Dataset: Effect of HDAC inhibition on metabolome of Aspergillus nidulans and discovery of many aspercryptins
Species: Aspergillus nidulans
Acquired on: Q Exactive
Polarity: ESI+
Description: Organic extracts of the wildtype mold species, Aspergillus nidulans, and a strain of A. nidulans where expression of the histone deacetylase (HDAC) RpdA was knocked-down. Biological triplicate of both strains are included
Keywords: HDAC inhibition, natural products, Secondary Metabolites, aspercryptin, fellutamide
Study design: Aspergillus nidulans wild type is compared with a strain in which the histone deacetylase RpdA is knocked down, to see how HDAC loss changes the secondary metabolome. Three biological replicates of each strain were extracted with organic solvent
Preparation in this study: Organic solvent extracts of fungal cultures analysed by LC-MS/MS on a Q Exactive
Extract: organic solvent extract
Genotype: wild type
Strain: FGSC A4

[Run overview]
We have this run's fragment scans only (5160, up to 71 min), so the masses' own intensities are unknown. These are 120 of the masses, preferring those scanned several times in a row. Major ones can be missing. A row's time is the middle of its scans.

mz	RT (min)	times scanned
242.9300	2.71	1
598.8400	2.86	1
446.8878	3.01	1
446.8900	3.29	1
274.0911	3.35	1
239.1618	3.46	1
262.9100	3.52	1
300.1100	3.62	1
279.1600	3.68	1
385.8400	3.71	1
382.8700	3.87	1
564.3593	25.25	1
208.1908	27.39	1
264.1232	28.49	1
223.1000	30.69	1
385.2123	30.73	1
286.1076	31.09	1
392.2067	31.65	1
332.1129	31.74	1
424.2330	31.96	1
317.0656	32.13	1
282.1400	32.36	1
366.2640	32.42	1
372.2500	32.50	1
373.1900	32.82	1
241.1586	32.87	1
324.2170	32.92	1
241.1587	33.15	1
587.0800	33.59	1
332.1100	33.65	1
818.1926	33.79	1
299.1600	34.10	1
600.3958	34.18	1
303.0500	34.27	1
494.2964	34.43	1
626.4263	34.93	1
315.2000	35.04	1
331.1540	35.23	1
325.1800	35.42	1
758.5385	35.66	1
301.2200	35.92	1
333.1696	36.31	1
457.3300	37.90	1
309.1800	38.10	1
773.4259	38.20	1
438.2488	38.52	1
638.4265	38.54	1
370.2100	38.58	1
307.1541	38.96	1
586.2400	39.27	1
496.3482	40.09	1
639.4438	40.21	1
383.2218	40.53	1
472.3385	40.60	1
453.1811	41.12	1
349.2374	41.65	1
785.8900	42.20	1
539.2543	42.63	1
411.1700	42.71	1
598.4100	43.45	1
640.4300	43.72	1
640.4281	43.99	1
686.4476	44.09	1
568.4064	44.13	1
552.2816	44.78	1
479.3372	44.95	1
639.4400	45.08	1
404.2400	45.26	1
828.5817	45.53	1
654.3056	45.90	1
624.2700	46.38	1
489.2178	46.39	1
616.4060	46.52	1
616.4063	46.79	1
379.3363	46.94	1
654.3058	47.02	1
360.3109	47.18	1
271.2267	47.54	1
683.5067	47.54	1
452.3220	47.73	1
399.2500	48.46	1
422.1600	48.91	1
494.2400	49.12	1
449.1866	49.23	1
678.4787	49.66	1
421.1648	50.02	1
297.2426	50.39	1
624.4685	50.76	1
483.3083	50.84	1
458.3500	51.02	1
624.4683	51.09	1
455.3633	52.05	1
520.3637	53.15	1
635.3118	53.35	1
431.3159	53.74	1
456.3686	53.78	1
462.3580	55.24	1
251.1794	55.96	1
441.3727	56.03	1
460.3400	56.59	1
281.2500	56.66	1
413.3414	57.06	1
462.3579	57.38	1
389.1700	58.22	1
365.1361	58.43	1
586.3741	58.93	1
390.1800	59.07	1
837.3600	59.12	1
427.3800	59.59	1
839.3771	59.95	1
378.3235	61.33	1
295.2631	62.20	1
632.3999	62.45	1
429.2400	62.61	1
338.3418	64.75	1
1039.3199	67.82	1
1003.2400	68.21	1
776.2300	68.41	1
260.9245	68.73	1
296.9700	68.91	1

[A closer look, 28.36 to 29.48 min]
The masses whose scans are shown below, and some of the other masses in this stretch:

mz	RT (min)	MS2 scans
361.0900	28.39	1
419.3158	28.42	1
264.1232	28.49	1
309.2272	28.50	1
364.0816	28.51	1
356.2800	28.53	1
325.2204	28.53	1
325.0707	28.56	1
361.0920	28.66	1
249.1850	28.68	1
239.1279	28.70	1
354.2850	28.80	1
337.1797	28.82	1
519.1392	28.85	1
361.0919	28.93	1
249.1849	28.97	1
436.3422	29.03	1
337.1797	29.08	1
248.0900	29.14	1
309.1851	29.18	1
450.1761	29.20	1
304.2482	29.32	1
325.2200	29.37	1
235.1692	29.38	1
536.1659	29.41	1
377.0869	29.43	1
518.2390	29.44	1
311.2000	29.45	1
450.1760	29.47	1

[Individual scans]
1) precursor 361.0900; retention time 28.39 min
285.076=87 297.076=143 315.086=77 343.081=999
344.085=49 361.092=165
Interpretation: C18H17O8+; most likely C18H16O8 as [M+H]+. No structure assigned.
Chance of each structure for C18H16O8 [M+H]+: versiconol, O=C1c2cc(O)cc(O)c2C(=O)c2c1cc(O)c(C(CO)CCO)c2O, p=0.13; Cc1cc(O)c(C=O)c2c1COc1c(CO)c(O)c3c(c1O2)C(O)OC3, p=0.08; something else, p=0.79
Fragment ions: 285.076: C16H13O5+ loss of C2H4O3; 297.076: C17H13O5+ loss of CH2O2 + H2O; 315.086: C17H15O6+ loss of CH2O2; 343.081: C18H15O7+ loss of H2O; 361.092: precursor

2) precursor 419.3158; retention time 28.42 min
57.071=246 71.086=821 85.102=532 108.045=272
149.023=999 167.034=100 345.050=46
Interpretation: The ion is C26H43O4+. Likely class: Benzene and substituted derivatives.
Fragment ions: 57.071: C4H9+; 71.086: C5H11+; 85.102: C6H13+; 149.023: C8H5O3+; 167.034: C8H7O4+

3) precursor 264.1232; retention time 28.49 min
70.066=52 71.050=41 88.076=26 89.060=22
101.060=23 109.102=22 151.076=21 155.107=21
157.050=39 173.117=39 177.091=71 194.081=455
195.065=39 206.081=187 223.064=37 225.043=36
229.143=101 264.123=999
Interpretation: C14H18NO4+; most likely C14H17NO4 as [M+H]+. No structure assigned.
Fragment ions: 70.066: C4H8N+; 71.050: C4H7O+; 88.076: C4H10NO+; 101.060: C5H9O2+; 109.102: C8H13+; 151.076: C9H11O2+; 155.107: C9H15O2+; 157.050: C7H9O4+; 177.091: C11H13O2+ loss of C3H5NO2; 194.081: C10H12NO3+ loss of C4H6O; 195.065: C10H11O4+ loss of C4H7N; 206.081: C11H12NO3+ loss of C3H6O; 264.123: precursor

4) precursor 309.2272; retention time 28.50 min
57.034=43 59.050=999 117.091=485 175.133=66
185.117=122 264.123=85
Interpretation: C15H33O6+; most likely C15H32O6 as [M+H]+. No structure assigned. Likely class: Organooxygen compounds.
Fragment ions: 57.034: C3H5O+; 59.050: C3H7O+; 117.091: C6H13O2+; 175.133: C9H19O3+

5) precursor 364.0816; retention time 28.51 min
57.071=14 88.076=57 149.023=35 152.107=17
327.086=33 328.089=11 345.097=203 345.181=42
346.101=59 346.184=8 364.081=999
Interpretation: Fragments with one fitting formula: 88.076 C4H10NO+, 57.071 C4H9+.

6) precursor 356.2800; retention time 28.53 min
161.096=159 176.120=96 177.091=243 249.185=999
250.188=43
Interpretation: C20H38NO4+; most likely C20H34O4 as [M+NH4]+. No structure assigned. Much of the strong signal is not assigned to this ion.

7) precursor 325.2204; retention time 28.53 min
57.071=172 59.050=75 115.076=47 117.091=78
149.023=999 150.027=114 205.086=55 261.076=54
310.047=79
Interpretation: [M+NH4]+ of C18H26O4; a weak lead is Dipentyl phthalate, CCCCCOC(=O)c1ccccc1C(=O)OCCCCC or something close to it. The selected precursor is its M+1 isotope peak.

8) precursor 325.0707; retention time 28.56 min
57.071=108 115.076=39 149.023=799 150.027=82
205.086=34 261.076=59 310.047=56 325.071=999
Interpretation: C18H13O6+ fits the precursor's mass; [M+H]+ of C18H12O6. Structure not assigned.
Fragment ions: 149.023: C8H5O3+; 325.071: precursor

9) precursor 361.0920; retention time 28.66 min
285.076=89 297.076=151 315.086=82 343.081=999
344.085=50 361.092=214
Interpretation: The ion is C18H17O8+.
Fragment ions: 285.076: C16H13O5+ loss of C2H4O3; 297.076: C17H13O5+ loss of CH2O2 + H2O; 315.086: C17H15O6+ loss of CH2O2; 343.081: C18H15O7+ loss of H2O; 361.092: precursor

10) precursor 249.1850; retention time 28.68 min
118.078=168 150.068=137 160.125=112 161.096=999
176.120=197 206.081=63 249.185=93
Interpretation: The ion is C16H25O2+.
Fragment ions: 118.078: C9H10+•; 150.068: C9H10O2+•; 160.125: C12H16+•; 161.096: C11H13O+ loss of C5H12O; 176.120: C12H16O+•; 249.185: precursor

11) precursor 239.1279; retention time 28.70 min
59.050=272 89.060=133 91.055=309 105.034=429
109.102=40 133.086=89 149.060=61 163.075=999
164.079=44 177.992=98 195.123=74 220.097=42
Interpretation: C13H19O4+; most likely C13H18O4 as [M+H]+. No structure assigned. Likely class: Benzene and substituted derivatives.
Fragment ions: 59.050: C3H7O+; 89.060: C4H9O2+; 91.055: C7H7+; 105.034: C7H5O+; 109.102: C8H13+; 133.086: C6H13O3+; 149.060: C9H9O2+ loss of C4H10O2; 163.075: C10H11O2+ loss of C3H8O2

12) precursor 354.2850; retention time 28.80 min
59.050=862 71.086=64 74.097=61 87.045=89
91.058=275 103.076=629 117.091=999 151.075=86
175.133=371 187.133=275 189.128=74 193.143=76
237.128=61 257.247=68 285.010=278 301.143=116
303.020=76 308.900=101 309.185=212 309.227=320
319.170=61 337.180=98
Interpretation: C17H40NO6+; most likely C17H36O6 as [M+NH4]+. No structure assigned. Likely class: Organooxygen compounds.
Fragment ions: 59.050: C3H7O+; 71.086: C5H11+; 87.045: C4H7O2+; 103.076: C5H11O2+; 117.091: C6H13O2+; 151.075: C9H11O2+; 175.133: C9H19O3+; 187.133: C10H19O3+; 189.128: C13H17O+; 193.143: C9H21O4+; 257.247: C16H33O2+

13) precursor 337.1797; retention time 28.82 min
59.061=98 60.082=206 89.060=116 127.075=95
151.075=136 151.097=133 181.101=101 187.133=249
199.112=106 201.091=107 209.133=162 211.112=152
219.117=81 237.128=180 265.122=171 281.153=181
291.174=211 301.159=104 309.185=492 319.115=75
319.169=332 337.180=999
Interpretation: The ion is C22H25O3+.
Fragment ions: 127.075: C7H11O2+; 151.075: C9H11O2+; 181.101: C14H13+; 187.133: C10H19O3+; 199.112: C14H15O+; 201.091: C13H13O2+; 209.133: C16H17+; 211.112: C15H15O+; 219.117: C17H15+; 237.128: C17H17O+; 265.122: C18H17O2+ loss of C4H8O; 281.153: C19H21O2+ loss of C3H4O; 291.174: C21H23O+ loss of CH2O2; 301.159: C22H21O+ loss of 2 H2O; 309.185: C21H25O2+ loss of CO; 319.169: C22H23O2+ loss of H2O; 337.180: precursor

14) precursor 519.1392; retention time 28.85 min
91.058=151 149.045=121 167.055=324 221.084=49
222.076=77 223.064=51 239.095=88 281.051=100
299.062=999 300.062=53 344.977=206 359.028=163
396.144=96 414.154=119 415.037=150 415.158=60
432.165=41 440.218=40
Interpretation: Reads as siloxane background ion.

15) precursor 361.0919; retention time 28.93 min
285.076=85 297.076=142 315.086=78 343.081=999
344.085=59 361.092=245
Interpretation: The ion is C18H17O8+.
Fragment ions: 285.076: C16H13O5+ loss of C2H4O3; 297.076: C17H13O5+ loss of CH2O2 + H2O; 315.086: C17H15O6+ loss of CH2O2; 343.081: C18H15O7+ loss of H2O; 361.092: precursor

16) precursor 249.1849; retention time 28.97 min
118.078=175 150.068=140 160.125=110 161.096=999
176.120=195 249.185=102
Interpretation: The ion is C16H25O2+.
Fragment ions: 118.078: C9H10+•; 150.068: C9H10O2+•; 160.125: C12H16+•; 161.096: C11H13O+ loss of C5H12O; 176.120: C12H16O+•; 249.185: precursor

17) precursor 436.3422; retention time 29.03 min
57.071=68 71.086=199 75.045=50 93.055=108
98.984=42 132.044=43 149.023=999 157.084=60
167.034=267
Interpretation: C26H46NO4+; most likely C26H42O4 as [M+NH4]+. No structure assigned. Likely class: Benzene and substituted derivatives.
Chance of each structure for C26H42O4 [M+NH4]+: Dinonyl phthalate, CCCCCCCCCOC(=O)c1ccccc1C(=O)OCCCCCCCCC, p=0.11; Octyl decyl phthalate, CCCCCCCCCCOC(=O)c1ccccc1C(=O)OCCCCCCCC, p=0.05; 1-O-heptyl 2-O-undecyl benzene-1,2-dicarboxylate, CCCCCCCCCCCOC(=O)c1ccccc1C(=O)OCCCCCCC, p=0.04; bis(2-ethylheptyl) benzene-1,2-dicarboxylate, CCCCCC(CC)COC(=O)c1ccccc1C(=O)OCC(CC)CCCCC, p=0.03; something else, p=0.77
Fragment ions: 57.071: C4H9+; 71.086: C5H11+; 75.045: C3H7O2+; 93.055: C3H9O3+; 149.023: C8H5O3+; 167.034: C8H7O4+

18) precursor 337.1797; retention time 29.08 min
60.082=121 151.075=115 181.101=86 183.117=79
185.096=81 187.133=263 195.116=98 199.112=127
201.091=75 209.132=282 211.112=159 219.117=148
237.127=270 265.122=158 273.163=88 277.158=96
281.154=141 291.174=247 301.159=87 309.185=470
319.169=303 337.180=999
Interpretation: The ion is C22H25O3+.
Fragment ions: 151.075: C9H11O2+; 181.101: C14H13+; 183.117: C14H15+; 185.096: C13H13O+; 187.133: C10H19O3+; 199.112: C14H15O+; 201.091: C13H13O2+; 209.132: C16H17+; 211.112: C15H15O+; 219.117: C17H15+; 237.127: C17H17O+; 265.122: C18H17O2+ loss of C4H8O; 273.163: C21H21+ loss of CH2O2 + H2O; 277.158: C20H21O+ loss of C2H4O2; 281.154: C19H21O2+ loss of C3H4O; 291.174: C21H23O+ loss of CH2O2; 301.159: C22H21O+ loss of 2 H2O; 309.185: C21H25O2+ loss of CO; 319.169: C22H23O2+ loss of H2O; 337.180: precursor

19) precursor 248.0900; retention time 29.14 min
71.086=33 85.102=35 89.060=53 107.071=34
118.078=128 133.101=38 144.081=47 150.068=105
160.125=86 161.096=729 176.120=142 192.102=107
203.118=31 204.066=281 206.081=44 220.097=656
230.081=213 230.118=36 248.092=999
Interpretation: Precursor loses H2O to 230.081, CO to 220.097. Fragments with one fitting formula: 144.081 C10H10N+, 133.101 C10H13+, 89.060 C4H9O2+.

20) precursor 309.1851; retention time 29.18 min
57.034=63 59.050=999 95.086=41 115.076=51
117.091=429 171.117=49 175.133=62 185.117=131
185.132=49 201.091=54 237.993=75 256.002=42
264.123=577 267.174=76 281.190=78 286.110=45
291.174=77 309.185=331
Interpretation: Tentative composition C21H25O2+.
Fragment ions: 57.034: C3H5O+; 59.050: C3H7O+; 95.086: C7H11+; 115.076: C6H11O2+; 117.091: C6H13O2+; 171.117: C13H15+; 185.132: C14H17+; 201.091: C13H13O2+; 267.174: C19H23O+ loss of C2H2O; 281.190: C20H25O+ loss of CO; 291.174: C21H23O+ loss of H2O; 309.185: precursor

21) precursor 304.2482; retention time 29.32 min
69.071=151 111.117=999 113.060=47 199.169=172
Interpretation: The ion is C16H34NO4+. Likely class: Carboxylic acids and derivatives.
Fragment ions: 69.071: C5H9+; 111.117: C8H15+; 113.060: C6H9O2+; 199.169: C12H23O2+

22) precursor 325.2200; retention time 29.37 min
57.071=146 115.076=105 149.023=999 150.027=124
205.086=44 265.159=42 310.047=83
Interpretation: Tentative composition C18H30NO4+. The selected precursor is its M+1 isotope peak.

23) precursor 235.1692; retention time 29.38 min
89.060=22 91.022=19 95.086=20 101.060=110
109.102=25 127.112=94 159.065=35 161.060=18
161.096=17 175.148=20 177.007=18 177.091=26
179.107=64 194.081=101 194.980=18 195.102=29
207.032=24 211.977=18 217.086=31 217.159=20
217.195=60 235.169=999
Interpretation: C15H23O2+; most likely C15H22O2 as [M+H]+. No structure assigned.
Fragment ions: 95.086: C7H11+; 101.060: C5H9O2+; 109.102: C8H13+; 127.112: C8H15O+; 161.096: C11H13O+ loss of C4H10O; 175.148: C13H19+ loss of C2H4O2; 177.091: C11H13O2+ loss of C4H10; 179.107: C11H15O2+ loss of C4H8; 217.159: C15H21O+ loss of H2O; 235.169: precursor

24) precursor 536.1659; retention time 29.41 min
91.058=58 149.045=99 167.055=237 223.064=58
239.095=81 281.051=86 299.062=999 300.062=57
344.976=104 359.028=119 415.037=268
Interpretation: Reads as siloxane background ion.

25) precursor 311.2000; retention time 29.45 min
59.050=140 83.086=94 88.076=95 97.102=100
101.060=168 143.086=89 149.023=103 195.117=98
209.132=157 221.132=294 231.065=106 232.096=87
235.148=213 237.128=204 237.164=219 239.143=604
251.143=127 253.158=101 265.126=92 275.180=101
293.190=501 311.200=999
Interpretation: The ion is C21H27O2+.
Fragment ions: 59.050: C3H7O+; 83.086: C6H11+; 97.102: C7H13+; 101.060: C5H9O2+; 143.086: C11H11+; 195.117: C15H15+; 209.132: C16H17+; 221.132: C17H17+ loss of C4H10O2; 235.148: C18H19+ loss of C3H8O2; 237.128: C17H17O+ loss of C4H10O; 237.164: C18H21+ loss of C3H6O2; 239.143: C17H19O+ loss of C4H8O; 251.143: C18H19O+ loss of C3H8O; 275.180: C21H23+ loss of 2 H2O; 293.190: C21H25O+ loss of H2O; 311.200: precursor

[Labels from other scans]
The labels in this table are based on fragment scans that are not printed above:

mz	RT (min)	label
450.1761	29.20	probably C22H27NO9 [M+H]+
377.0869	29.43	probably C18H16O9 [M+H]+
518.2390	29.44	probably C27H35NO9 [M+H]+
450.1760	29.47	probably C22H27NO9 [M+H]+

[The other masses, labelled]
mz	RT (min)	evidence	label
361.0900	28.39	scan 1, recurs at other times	probably C18H16O8 [M+H]+ (perhaps background, or a peak's tail)
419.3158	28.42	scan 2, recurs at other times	C26H43O4+ (perhaps background, or a peak's tail)
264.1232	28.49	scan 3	probably C14H17NO4 [M+H]+
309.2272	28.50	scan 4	probably C15H32O6 [M+H]+
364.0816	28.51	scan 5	unknown
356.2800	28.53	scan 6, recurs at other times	probably C20H34O4 [M+NH4]+ (the spectrum may be mixed) (perhaps background, or a peak's tail)
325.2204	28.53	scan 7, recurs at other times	perhaps an isotope peak of C18H30NO4+ (perhaps background, or a peak's tail)
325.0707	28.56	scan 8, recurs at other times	probably C18H12O6 [M+H]+ (perhaps background, or a peak's tail)
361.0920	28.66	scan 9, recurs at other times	C18H17O8+ (perhaps background, or a peak's tail)
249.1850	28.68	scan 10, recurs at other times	C16H25O2+ (perhaps background, or a peak's tail)
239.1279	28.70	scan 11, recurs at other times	probably C13H18O4 [M+H]+ (perhaps background, or a peak's tail)
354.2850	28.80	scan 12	probably C17H36O6 [M+NH4]+
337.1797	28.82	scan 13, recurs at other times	C22H25O3+ (perhaps background, or a peak's tail)
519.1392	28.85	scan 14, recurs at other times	probably a siloxane background ion (perhaps background, or a peak's tail)
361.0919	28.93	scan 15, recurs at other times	C18H17O8+ (perhaps background, or a peak's tail)
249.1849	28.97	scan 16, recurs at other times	C16H25O2+ (perhaps background, or a peak's tail)
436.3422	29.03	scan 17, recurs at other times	probably C26H42O4 [M+NH4]+ (perhaps background, or a peak's tail)
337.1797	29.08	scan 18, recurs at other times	C22H25O3+ (perhaps background, or a peak's tail)
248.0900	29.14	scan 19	unknown
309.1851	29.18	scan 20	tentatively C21H25O2+
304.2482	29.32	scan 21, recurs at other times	C16H34NO4+ (perhaps background, or a peak's tail)
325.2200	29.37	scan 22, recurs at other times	perhaps an isotope peak of C18H30NO4+ (perhaps background, or a peak's tail)
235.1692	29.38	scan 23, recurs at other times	probably C15H22O2 [M+H]+ (perhaps background, or a peak's tail)
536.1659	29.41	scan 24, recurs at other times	probably a siloxane background ion (perhaps background, or a peak's tail)
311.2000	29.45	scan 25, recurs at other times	C21H27O2+ (perhaps background, or a peak's tail)